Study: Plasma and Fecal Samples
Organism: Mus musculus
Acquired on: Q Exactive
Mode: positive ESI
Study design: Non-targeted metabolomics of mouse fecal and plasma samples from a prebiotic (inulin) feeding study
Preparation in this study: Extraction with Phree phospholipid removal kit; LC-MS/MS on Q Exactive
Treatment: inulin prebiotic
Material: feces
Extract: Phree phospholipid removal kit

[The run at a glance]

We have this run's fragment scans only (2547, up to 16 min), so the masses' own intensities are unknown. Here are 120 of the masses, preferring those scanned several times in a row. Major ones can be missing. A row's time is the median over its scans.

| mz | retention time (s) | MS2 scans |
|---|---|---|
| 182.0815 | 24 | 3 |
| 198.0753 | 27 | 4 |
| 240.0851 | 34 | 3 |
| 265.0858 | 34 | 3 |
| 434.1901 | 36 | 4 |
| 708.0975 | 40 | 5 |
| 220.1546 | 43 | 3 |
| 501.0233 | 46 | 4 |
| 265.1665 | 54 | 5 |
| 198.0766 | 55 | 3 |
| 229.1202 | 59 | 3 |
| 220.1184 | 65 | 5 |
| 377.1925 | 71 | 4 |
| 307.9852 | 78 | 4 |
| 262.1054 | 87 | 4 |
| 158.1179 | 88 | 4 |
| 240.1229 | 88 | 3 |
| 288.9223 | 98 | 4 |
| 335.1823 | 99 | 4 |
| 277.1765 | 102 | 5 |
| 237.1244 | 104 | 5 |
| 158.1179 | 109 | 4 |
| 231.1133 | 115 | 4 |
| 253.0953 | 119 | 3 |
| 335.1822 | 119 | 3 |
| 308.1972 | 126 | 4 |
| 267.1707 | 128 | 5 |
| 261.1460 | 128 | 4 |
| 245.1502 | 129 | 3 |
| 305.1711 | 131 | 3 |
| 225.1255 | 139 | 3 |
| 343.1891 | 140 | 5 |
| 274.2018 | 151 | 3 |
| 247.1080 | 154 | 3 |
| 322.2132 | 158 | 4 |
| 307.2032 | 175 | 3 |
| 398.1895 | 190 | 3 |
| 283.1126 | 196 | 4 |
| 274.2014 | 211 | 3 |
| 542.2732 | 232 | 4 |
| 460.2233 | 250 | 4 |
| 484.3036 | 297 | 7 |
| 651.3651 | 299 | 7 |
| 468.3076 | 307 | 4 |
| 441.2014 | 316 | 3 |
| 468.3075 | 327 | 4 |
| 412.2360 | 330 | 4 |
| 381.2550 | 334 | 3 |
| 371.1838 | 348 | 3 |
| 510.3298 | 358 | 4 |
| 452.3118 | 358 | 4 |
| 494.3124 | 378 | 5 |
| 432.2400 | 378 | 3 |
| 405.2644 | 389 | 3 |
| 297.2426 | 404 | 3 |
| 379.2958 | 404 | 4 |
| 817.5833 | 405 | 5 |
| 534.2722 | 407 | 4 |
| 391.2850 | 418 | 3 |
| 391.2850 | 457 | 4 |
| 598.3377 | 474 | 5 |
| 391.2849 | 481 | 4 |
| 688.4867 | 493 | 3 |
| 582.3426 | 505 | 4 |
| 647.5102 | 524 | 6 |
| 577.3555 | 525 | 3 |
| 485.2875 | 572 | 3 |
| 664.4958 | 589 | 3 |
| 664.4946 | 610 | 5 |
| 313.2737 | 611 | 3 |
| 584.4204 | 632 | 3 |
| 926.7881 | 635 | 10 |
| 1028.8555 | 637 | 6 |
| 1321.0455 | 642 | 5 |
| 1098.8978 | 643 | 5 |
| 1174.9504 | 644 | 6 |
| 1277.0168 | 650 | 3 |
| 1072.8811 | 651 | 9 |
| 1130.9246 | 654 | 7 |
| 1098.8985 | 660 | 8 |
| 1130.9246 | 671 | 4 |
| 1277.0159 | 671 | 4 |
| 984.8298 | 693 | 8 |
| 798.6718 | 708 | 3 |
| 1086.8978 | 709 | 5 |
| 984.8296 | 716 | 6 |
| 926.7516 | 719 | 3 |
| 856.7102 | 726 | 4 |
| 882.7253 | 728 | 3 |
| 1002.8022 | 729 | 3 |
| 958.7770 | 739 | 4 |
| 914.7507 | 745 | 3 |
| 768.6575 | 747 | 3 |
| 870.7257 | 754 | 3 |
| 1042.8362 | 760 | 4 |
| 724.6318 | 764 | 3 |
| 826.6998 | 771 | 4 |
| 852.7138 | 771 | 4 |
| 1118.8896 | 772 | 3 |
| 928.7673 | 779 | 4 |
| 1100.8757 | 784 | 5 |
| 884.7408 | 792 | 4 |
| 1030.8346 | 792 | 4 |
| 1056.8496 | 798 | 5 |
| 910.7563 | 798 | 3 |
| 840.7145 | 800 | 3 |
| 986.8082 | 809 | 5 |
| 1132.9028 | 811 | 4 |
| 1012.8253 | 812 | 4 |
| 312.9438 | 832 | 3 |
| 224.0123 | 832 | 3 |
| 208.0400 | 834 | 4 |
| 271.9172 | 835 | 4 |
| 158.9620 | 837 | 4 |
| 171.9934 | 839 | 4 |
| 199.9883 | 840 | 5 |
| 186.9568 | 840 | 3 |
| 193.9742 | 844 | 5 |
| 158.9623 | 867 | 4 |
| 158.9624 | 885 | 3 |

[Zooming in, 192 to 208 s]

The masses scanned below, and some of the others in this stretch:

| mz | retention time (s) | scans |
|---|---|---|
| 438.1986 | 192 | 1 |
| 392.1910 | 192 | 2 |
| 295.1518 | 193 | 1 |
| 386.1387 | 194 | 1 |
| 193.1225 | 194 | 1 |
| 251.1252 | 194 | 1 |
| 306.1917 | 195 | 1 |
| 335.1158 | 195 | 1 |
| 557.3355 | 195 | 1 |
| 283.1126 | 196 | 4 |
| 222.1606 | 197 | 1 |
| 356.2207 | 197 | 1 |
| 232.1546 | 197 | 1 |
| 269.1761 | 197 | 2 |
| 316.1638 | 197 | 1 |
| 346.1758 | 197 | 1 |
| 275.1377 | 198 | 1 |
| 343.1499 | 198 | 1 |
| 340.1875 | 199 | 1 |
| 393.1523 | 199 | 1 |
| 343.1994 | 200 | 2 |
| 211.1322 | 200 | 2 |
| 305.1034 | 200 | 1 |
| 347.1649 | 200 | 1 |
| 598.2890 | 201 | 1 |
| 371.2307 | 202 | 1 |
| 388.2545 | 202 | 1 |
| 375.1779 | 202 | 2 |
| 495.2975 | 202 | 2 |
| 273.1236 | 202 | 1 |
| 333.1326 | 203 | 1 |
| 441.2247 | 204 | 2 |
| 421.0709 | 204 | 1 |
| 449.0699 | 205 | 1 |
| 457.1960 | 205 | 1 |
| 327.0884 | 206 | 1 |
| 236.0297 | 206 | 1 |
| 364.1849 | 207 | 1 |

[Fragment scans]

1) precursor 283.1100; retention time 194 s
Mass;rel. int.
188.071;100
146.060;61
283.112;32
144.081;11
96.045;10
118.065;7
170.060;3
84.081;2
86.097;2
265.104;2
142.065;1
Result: Ion formula C16H15N2O3+; adduct and structure open. Estimated probability 0.94.
Ranked candidates for C16H15N2O3 [M]+: O=C(O)C(Cc1c[nH]c2ccccc12)[n+]1cccc(O)c1 (in silico), p=0.23 | none of these, p=0.77
Peaks: 96.045 C5H6NO+ | 118.065 C8H8N+ | 144.081 C10H10N+ | 146.060 C9H8NO+ | 188.071 C11H10NO2+ (loss of C5H5NO)

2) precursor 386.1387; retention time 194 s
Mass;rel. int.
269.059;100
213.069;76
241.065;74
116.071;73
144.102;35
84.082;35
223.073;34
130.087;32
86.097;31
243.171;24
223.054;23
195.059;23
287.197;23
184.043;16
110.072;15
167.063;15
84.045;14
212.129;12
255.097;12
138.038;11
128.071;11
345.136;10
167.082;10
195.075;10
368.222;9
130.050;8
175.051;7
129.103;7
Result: Formula candidates: C16H24N3O6S+ 0.31. Low-mass fragments fit 144.102 C7H14NO2+, 130.087 C6H12NO2+, 130.050 C5H8NO3+, 129.103 C6H13N2O+, 128.071 C6H10NO2+, 116.071 C5H10NO2+, 86.097 C5H12N+, 84.082 C5H10N+, 84.045 C4H6NO+.

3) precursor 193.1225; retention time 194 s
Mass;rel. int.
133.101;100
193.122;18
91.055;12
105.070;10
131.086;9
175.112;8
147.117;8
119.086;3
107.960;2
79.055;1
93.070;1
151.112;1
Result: Ion formula C12H17O2+; adduct and structure open. Estimated probability 1.00.
Peaks: 91.055 C7H7+ | 105.070 C8H9+ (loss of C4H8O2) | 131.086 C10H11+ (loss of C2H6O2) | 133.101 C10H13+ (loss of C2H4O2) | 147.117 C11H15+ (loss of CH2O2) | 175.112 C12H15O+ (loss of H2O) | 193.122 precursor

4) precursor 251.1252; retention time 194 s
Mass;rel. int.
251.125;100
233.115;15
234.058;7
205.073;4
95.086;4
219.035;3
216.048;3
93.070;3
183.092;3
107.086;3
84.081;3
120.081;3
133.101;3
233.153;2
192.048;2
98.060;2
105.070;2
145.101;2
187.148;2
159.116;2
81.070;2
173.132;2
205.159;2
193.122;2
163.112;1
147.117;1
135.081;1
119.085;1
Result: Precursor loses H2O to 233.115. Low-mass fragments fit 120.081 C8H10N+, 107.086 C8H11+, 98.060 C5H8NO+, 95.086 C7H11+, 93.070 C7H9+, 84.081 C5H10N+, 81.070 C6H9+.

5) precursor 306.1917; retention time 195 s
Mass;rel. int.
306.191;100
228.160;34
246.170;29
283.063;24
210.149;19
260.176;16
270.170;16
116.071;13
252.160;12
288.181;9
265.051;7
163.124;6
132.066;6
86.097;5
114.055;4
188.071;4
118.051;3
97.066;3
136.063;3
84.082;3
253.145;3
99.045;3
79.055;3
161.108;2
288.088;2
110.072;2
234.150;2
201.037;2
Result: Ion formula probably C14H28NO6+. Estimated probability 0.70.
Peaks: 79.055 C6H7+ | 84.082 C5H10N+ | 86.097 C5H12N+ | 97.066 C6H9O+ | 99.045 C5H7O2+ | 114.055 C5H8NO2+ | 116.071 C5H10NO2+ | 118.051 C4H8NO3+ | 132.066 C5H10NO3+ | 210.149 C12H20NO2+ | 228.160 C12H22NO3+ (loss of C2H6O3) | 234.150 C14H20NO2+ | 246.170 C12H24NO4+ (loss of C2H4O2) | 252.160 C14H22NO3+ (loss of 3 H2O) | 253.145 C14H21O4+ (loss of 2 H2O + NH3) | 270.170 C14H24NO4+ (loss of 2 H2O) | 288.181 C14H26NO5+ (loss of H2O) | 306.191 precursor

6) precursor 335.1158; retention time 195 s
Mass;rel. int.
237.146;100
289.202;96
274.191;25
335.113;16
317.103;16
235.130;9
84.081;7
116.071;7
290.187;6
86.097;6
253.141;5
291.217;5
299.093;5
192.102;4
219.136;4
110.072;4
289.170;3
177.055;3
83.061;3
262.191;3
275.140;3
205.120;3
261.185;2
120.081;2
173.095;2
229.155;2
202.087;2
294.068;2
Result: Low-mass fragments fit 116.071 C5H10NO2+, 86.097 C5H12N+, 84.081 C5H10N+.

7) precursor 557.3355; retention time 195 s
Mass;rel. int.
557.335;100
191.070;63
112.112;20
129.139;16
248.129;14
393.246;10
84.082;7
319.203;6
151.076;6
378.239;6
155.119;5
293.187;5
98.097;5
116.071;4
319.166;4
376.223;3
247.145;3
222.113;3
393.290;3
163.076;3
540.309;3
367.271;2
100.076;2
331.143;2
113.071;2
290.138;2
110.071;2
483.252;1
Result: Ion formula probably C30H45N4O6+. Estimated probability 0.56.
Peaks: 84.082 C5H10N+ | 98.097 C6H12N+ | 112.112 C7H14N+ | 116.071 C5H10NO2+ | 129.139 C7H17N2+ | 151.076 C9H11O2+ | 155.119 C8H15N2O+ | 163.076 C10H11O2+ | 191.070 C11H11O3+ | 222.113 C12H16NO3+ | 247.145 C14H19N2O2+ | 248.129 C14H18NO3+ | 293.187 C16H25N2O3+ | 319.166 C17H23N2O4+ | 319.203 C18H27N2O3+ | 376.223 C20H30N3O4+ | 378.239 C20H32N3O4+ | 393.246 C29H31N+• | 393.290 C26H37N2O+ | 540.309 C30H42N3O6+ (loss of NH3) | 557.335 precursor

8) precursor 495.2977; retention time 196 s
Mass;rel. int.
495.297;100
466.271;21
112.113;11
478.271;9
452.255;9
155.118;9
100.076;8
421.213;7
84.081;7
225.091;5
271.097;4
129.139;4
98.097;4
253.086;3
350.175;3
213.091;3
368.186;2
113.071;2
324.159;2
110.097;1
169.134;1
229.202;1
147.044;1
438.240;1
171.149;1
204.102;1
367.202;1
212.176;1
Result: Ion C28H39N4O4+, likely [M+H]+ of C28H38N4O4; structure open. Estimated probability 0.99. Likely class: Macrolactams.
Ranked candidates for C28H38N4O4 [M+H]+: O=C1CC2NCCCNCCCCN(CCCN1)C(=O)CCc1ccc(O)c(c1)Oc1ccc2cc1 (in silico), p=0.18 | none of these, p=0.82
Peaks: 84.081 C5H10N+ | 98.097 C6H12N+ | 100.076 C5H10NO+ | 110.097 C7H12N+ | 112.113 C7H14N+ | 113.071 C5H9N2O+ | 129.139 C7H17N2+ | 147.044 C9H7O2+ | 155.118 C8H15N2O+ | 169.134 C9H17N2O+ | 171.149 C9H19N2O+ | 204.102 C12H14NO2+ | 212.176 C11H22N3O+ | 213.091 C14H13O2+ | 225.091 C15H13O2+ | 229.202 C11H25N4O+ | 253.086 C16H13O3+ | 271.097 C16H15O4+ | 324.159 C20H22NO3+ | 350.175 C22H24NO3+ | 367.202 C22H27N2O3+ | 368.186 C22H26NO4+ | 421.213 C25H29N2O4+ (loss of C3H10N2) | 438.240 C25H32N3O4+ (loss of C3H7N) | 452.255 C26H34N3O4+ (loss of C2H5N) | 466.271 C27H36N3O4+ (loss of CH3N) | 478.271 C28H36N3O4+ (loss of NH3) | 495.297 precursor

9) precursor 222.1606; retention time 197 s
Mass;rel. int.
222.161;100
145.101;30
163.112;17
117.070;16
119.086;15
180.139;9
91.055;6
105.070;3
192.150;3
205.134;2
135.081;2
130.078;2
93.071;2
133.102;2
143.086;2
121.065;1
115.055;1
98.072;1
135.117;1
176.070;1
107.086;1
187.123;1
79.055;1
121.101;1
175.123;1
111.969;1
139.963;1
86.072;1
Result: Ion C12H20N3O+, likely [M+H]+ of C12H19N3O; structure open. Estimated probability 0.84.
Peaks: 91.055 C7H7+ | 93.071 C7H9+ | 105.070 C8H9+ | 117.070 C9H9+ | 119.086 C9H11+ | 121.065 C8H9O+ | 133.102 C10H13+ (loss of C2H7N3O) | 135.081 C9H11O+ (loss of C3H9N3) | 143.086 C11H11+ | 145.101 C11H13+ (loss of CH7N3O) | 163.112 C11H15O+ (loss of CH5N3) | 180.139 C11H18NO+ (loss of CH2N2) | 192.150 C11H18N3+ (loss of CH2O) | 205.134 C12H17N2O+ (loss of NH3) | 222.161 precursor

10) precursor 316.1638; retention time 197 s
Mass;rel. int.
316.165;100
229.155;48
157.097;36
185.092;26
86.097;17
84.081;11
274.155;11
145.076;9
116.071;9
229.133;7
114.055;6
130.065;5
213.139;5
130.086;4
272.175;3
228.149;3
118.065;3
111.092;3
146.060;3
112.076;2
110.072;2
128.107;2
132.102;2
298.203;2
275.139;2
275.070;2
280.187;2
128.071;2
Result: Low-mass fragments fit 145.076 C9H9N2+, 130.065 C9H8N+, 118.065 C8H8N+, 116.071 C5H10NO2+, 114.055 C5H8NO2+, 112.076 C6H10NO+, 111.092 C6H11N2+, 86.097 C5H12N+, 84.081 C5H10N+.

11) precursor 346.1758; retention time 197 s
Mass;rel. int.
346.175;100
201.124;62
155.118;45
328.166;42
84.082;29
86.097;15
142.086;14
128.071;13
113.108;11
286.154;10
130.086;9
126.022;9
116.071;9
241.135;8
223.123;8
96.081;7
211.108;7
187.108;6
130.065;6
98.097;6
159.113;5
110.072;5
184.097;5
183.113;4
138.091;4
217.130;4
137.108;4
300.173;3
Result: Ion formula probably C18H24N3O4+. Estimated probability 0.70.
Ranked candidates for C18H23N3O4 [M+H]+: CC(=O)NC(CCCCNCC(=O)c1c[nH]c2ccccc12)C(=O)O (in silico), p=0.16 | none of these, p=0.84
Peaks: 84.082 C5H10N+ | 86.097 C5H12N+ | 96.081 C6H10N+ | 98.097 C6H12N+ | 110.072 C5H8N3+ | 113.108 C6H13N2+ | 116.071 C5H10NO2+ | 128.071 C6H10NO2+ | 130.065 C9H8N+ | 130.086 C6H12NO2+ | 137.108 C8H13N2+ | 138.091 C8H12NO+ | 142.086 C7H12NO2+ | 155.118 C8H15N2O+ | 159.113 C7H15N2O2+ | 183.113 C9H15N2O2+ | 184.097 C9H14NO3+ | 187.108 C8H15N2O3+ | 201.124 C9H17N2O3+ | 211.108 C10H15N2O3+ | 223.123 C15H15N2+ | 241.135 C15H17N2O+ | 300.173 C17H22N3O2+ (loss of CH2O2) | 328.166 C18H22N3O3+ (loss of H2O) | 346.175 precursor

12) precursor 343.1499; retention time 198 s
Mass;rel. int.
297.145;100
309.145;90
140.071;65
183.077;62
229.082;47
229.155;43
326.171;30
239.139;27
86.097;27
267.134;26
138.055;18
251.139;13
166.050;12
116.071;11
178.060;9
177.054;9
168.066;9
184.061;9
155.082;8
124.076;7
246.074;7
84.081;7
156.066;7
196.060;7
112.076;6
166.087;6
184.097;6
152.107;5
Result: Ion formula probably C15H23N2O7+. Another ion of the same compound would help confirm this. Estimated probability 0.71.
Peaks: 84.081 C5H10N+ | 86.097 C5H12N+ | 112.076 C6H10NO+ | 116.071 C5H10NO2+ | 124.076 C7H10NO+ | 138.055 C7H8NO2+ | 140.071 C7H10NO2+ | 152.107 C9H14NO+ | 155.082 C7H11N2O2+ | 156.066 C7H10NO3+ | 166.050 C8H8NO3+ | 166.087 C9H12NO2+ | 168.066 C8H10NO3+ | 177.054 C10H9O3+ | 183.077 C8H11N2O3+ | 184.061 C8H10NO4+ | 184.097 C9H14NO3+ | 196.060 C9H10NO4+ | 229.082 C9H13N2O5+ | 229.155 C11H21N2O3+ | 239.139 C12H19N2O3+ | 251.139 C13H19N2O3+ (loss of C2H4O4) | 267.134 C13H19N2O4+ (loss of C2H4O3) | 297.145 C14H21N2O5+ (loss of CH2O2)

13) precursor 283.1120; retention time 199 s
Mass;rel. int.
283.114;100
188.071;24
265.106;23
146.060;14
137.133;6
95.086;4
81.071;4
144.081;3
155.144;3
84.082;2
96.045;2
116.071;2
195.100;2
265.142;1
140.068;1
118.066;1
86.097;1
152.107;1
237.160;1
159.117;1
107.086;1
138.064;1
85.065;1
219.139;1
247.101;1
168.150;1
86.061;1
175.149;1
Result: Low-mass fragments fit 155.144 C10H19O+, 144.081 C10H10N+, 137.133 C10H17+, 118.066 C8H8N+, 116.071 C5H10NO2+, 96.045 C5H6NO+, 95.086 C7H11+, 86.097 C5H12N+, 84.082 C5H10N+, 81.071 C6H9+.

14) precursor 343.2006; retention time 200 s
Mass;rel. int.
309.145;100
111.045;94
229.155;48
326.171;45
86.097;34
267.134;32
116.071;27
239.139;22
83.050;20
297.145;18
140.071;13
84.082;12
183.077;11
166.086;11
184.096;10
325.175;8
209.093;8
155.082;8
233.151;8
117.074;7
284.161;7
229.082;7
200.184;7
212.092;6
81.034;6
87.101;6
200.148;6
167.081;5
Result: Low-mass fragments fit 116.071 C5H10NO2+, 111.045 C6H7O2+, 86.097 C5H12N+, 84.082 C5H10N+, 83.050 C5H7O+, 81.034 C5H5O+.

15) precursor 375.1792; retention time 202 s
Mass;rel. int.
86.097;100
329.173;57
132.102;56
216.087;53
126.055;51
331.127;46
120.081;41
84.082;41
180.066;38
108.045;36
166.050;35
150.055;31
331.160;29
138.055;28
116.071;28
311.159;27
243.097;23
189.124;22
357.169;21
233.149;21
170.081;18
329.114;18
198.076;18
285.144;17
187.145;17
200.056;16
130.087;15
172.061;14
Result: Precursor loses H2O to 357.169. Low-mass fragments fit 132.102 C6H14NO2+, 130.087 C6H12NO2+, 126.055 C6H8NO2+, 120.081 C8H10N+, 116.071 C5H10NO2+, 108.045 C6H6NO+, 86.097 C5H12N+, 84.082 C5H10N+.

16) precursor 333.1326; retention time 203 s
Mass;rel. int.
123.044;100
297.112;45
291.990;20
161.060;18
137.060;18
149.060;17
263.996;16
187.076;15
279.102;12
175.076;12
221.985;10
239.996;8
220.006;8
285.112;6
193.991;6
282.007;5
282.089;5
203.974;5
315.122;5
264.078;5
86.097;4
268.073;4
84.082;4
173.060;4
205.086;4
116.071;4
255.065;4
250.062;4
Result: Ion C18H21O6+, likely [M+H]+ of C18H20O6; structure open. Estimated probability 0.94.
Peaks: 123.044 C7H7O2+ | 137.060 C8H9O2+ | 149.060 C9H9O2+ | 161.060 C10H9O2+ | 173.060 C11H9O2+ | 175.076 C11H11O2+ | 187.076 C12H11O2+ | 279.102 C18H15O3+ (loss of 3 H2O) | 285.112 C17H17O4+ (loss of CH4O2) | 297.112 C18H17O4+ (loss of 2 H2O)

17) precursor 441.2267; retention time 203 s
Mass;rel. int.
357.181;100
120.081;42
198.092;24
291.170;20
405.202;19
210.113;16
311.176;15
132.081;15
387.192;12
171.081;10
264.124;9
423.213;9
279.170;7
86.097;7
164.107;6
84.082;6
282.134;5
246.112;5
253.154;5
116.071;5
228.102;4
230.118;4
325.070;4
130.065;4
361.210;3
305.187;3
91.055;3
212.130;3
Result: Low-mass fragments fit 132.081 C9H10N+, 120.081 C8H10N+, 86.097 C5H12N+, 84.082 C5H10N+.

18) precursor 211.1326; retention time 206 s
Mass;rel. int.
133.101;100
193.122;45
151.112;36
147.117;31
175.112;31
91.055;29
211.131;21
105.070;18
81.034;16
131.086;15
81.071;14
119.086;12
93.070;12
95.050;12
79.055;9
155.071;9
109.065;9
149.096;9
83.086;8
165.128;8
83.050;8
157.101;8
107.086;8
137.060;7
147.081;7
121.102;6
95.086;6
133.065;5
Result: [M+H]+ of Jasmonic acid (C12H18O3); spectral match. CCC=CCC1C(=O)CCC1CC(=O)O. (Fatty Acyls).
Peaks: 79.055 C6H7+ | 81.071 C6H9+ | 83.050 C5H7O+ | 83.086 C6H11+ | 91.055 C7H7+ | 93.070 C7H9+ | 95.050 C6H7O+ | 95.086 C7H11+ | 105.070 C8H9+ | 107.086 C8H11+ | 109.065 C7H9O+ | 119.086 C9H11+ (loss of C3H8O3) | 121.102 C9H13+ (loss of C3H6O3) | 131.086 C10H11+ | 133.101 C10H13+ (loss of C2H6O3) | 137.060 C8H9O2+ (loss of C4H10O) | 147.117 C11H15+ (loss of CH2O2 + H2O) | 149.096 C10H13O+ (loss of C2H6O2) | 151.112 C10H15O+ from *C1CCC(=O)C1CC=CCC | 155.071 C8H11O3+ from *CC1C(=O)CCC1CC(=O)O | 157.101 C12H13+ (loss of 3 H2O) | 165.128 C11H17O+ (loss of CH2O2) | 175.112 C12H15O+ (loss of 2 H2O) | 193.122 C12H17O2+ (loss of H2O) | 211.131 precursor

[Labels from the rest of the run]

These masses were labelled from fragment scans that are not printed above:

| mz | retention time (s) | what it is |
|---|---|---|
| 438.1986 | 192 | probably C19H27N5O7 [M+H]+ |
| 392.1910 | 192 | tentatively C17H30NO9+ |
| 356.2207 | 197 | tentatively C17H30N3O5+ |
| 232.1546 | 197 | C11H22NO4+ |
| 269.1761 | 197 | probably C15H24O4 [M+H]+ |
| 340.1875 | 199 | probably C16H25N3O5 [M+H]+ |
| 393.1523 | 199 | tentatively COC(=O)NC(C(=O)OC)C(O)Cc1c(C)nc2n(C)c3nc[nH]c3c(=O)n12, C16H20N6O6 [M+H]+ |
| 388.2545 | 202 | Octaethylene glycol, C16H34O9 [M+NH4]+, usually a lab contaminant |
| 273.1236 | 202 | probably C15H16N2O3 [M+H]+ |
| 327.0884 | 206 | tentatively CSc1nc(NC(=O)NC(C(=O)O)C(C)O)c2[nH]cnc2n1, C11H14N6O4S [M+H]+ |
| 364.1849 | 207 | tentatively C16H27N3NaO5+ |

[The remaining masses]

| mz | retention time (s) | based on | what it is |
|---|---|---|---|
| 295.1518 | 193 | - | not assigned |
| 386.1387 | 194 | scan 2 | not assigned |
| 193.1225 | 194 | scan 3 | C12H17O2+ |
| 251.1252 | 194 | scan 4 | not assigned |
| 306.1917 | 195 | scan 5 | tentatively C14H28NO6+ |
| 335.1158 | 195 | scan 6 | not assigned |
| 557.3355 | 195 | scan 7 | tentatively C30H45N4O6+ |
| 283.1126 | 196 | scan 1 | C16H15N2O3+ |
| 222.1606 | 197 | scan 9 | probably C12H19N3O [M+H]+ |
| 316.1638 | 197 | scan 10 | not assigned |
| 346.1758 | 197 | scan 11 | tentatively C18H24N3O4+ |
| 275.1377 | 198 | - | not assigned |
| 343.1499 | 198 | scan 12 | tentatively C15H23N2O7+ |
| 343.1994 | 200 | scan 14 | not assigned |
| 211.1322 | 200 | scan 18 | putatively Jasmonic acid, C12H18O3 [M+H]+ |
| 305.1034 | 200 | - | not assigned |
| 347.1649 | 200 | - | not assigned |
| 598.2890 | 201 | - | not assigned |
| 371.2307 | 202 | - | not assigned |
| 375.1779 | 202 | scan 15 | not assigned |
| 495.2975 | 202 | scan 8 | probably C28H38N4O4 [M+H]+ |
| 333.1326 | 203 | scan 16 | probably C18H20O6 [M+H]+ |
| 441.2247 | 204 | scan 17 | not assigned |
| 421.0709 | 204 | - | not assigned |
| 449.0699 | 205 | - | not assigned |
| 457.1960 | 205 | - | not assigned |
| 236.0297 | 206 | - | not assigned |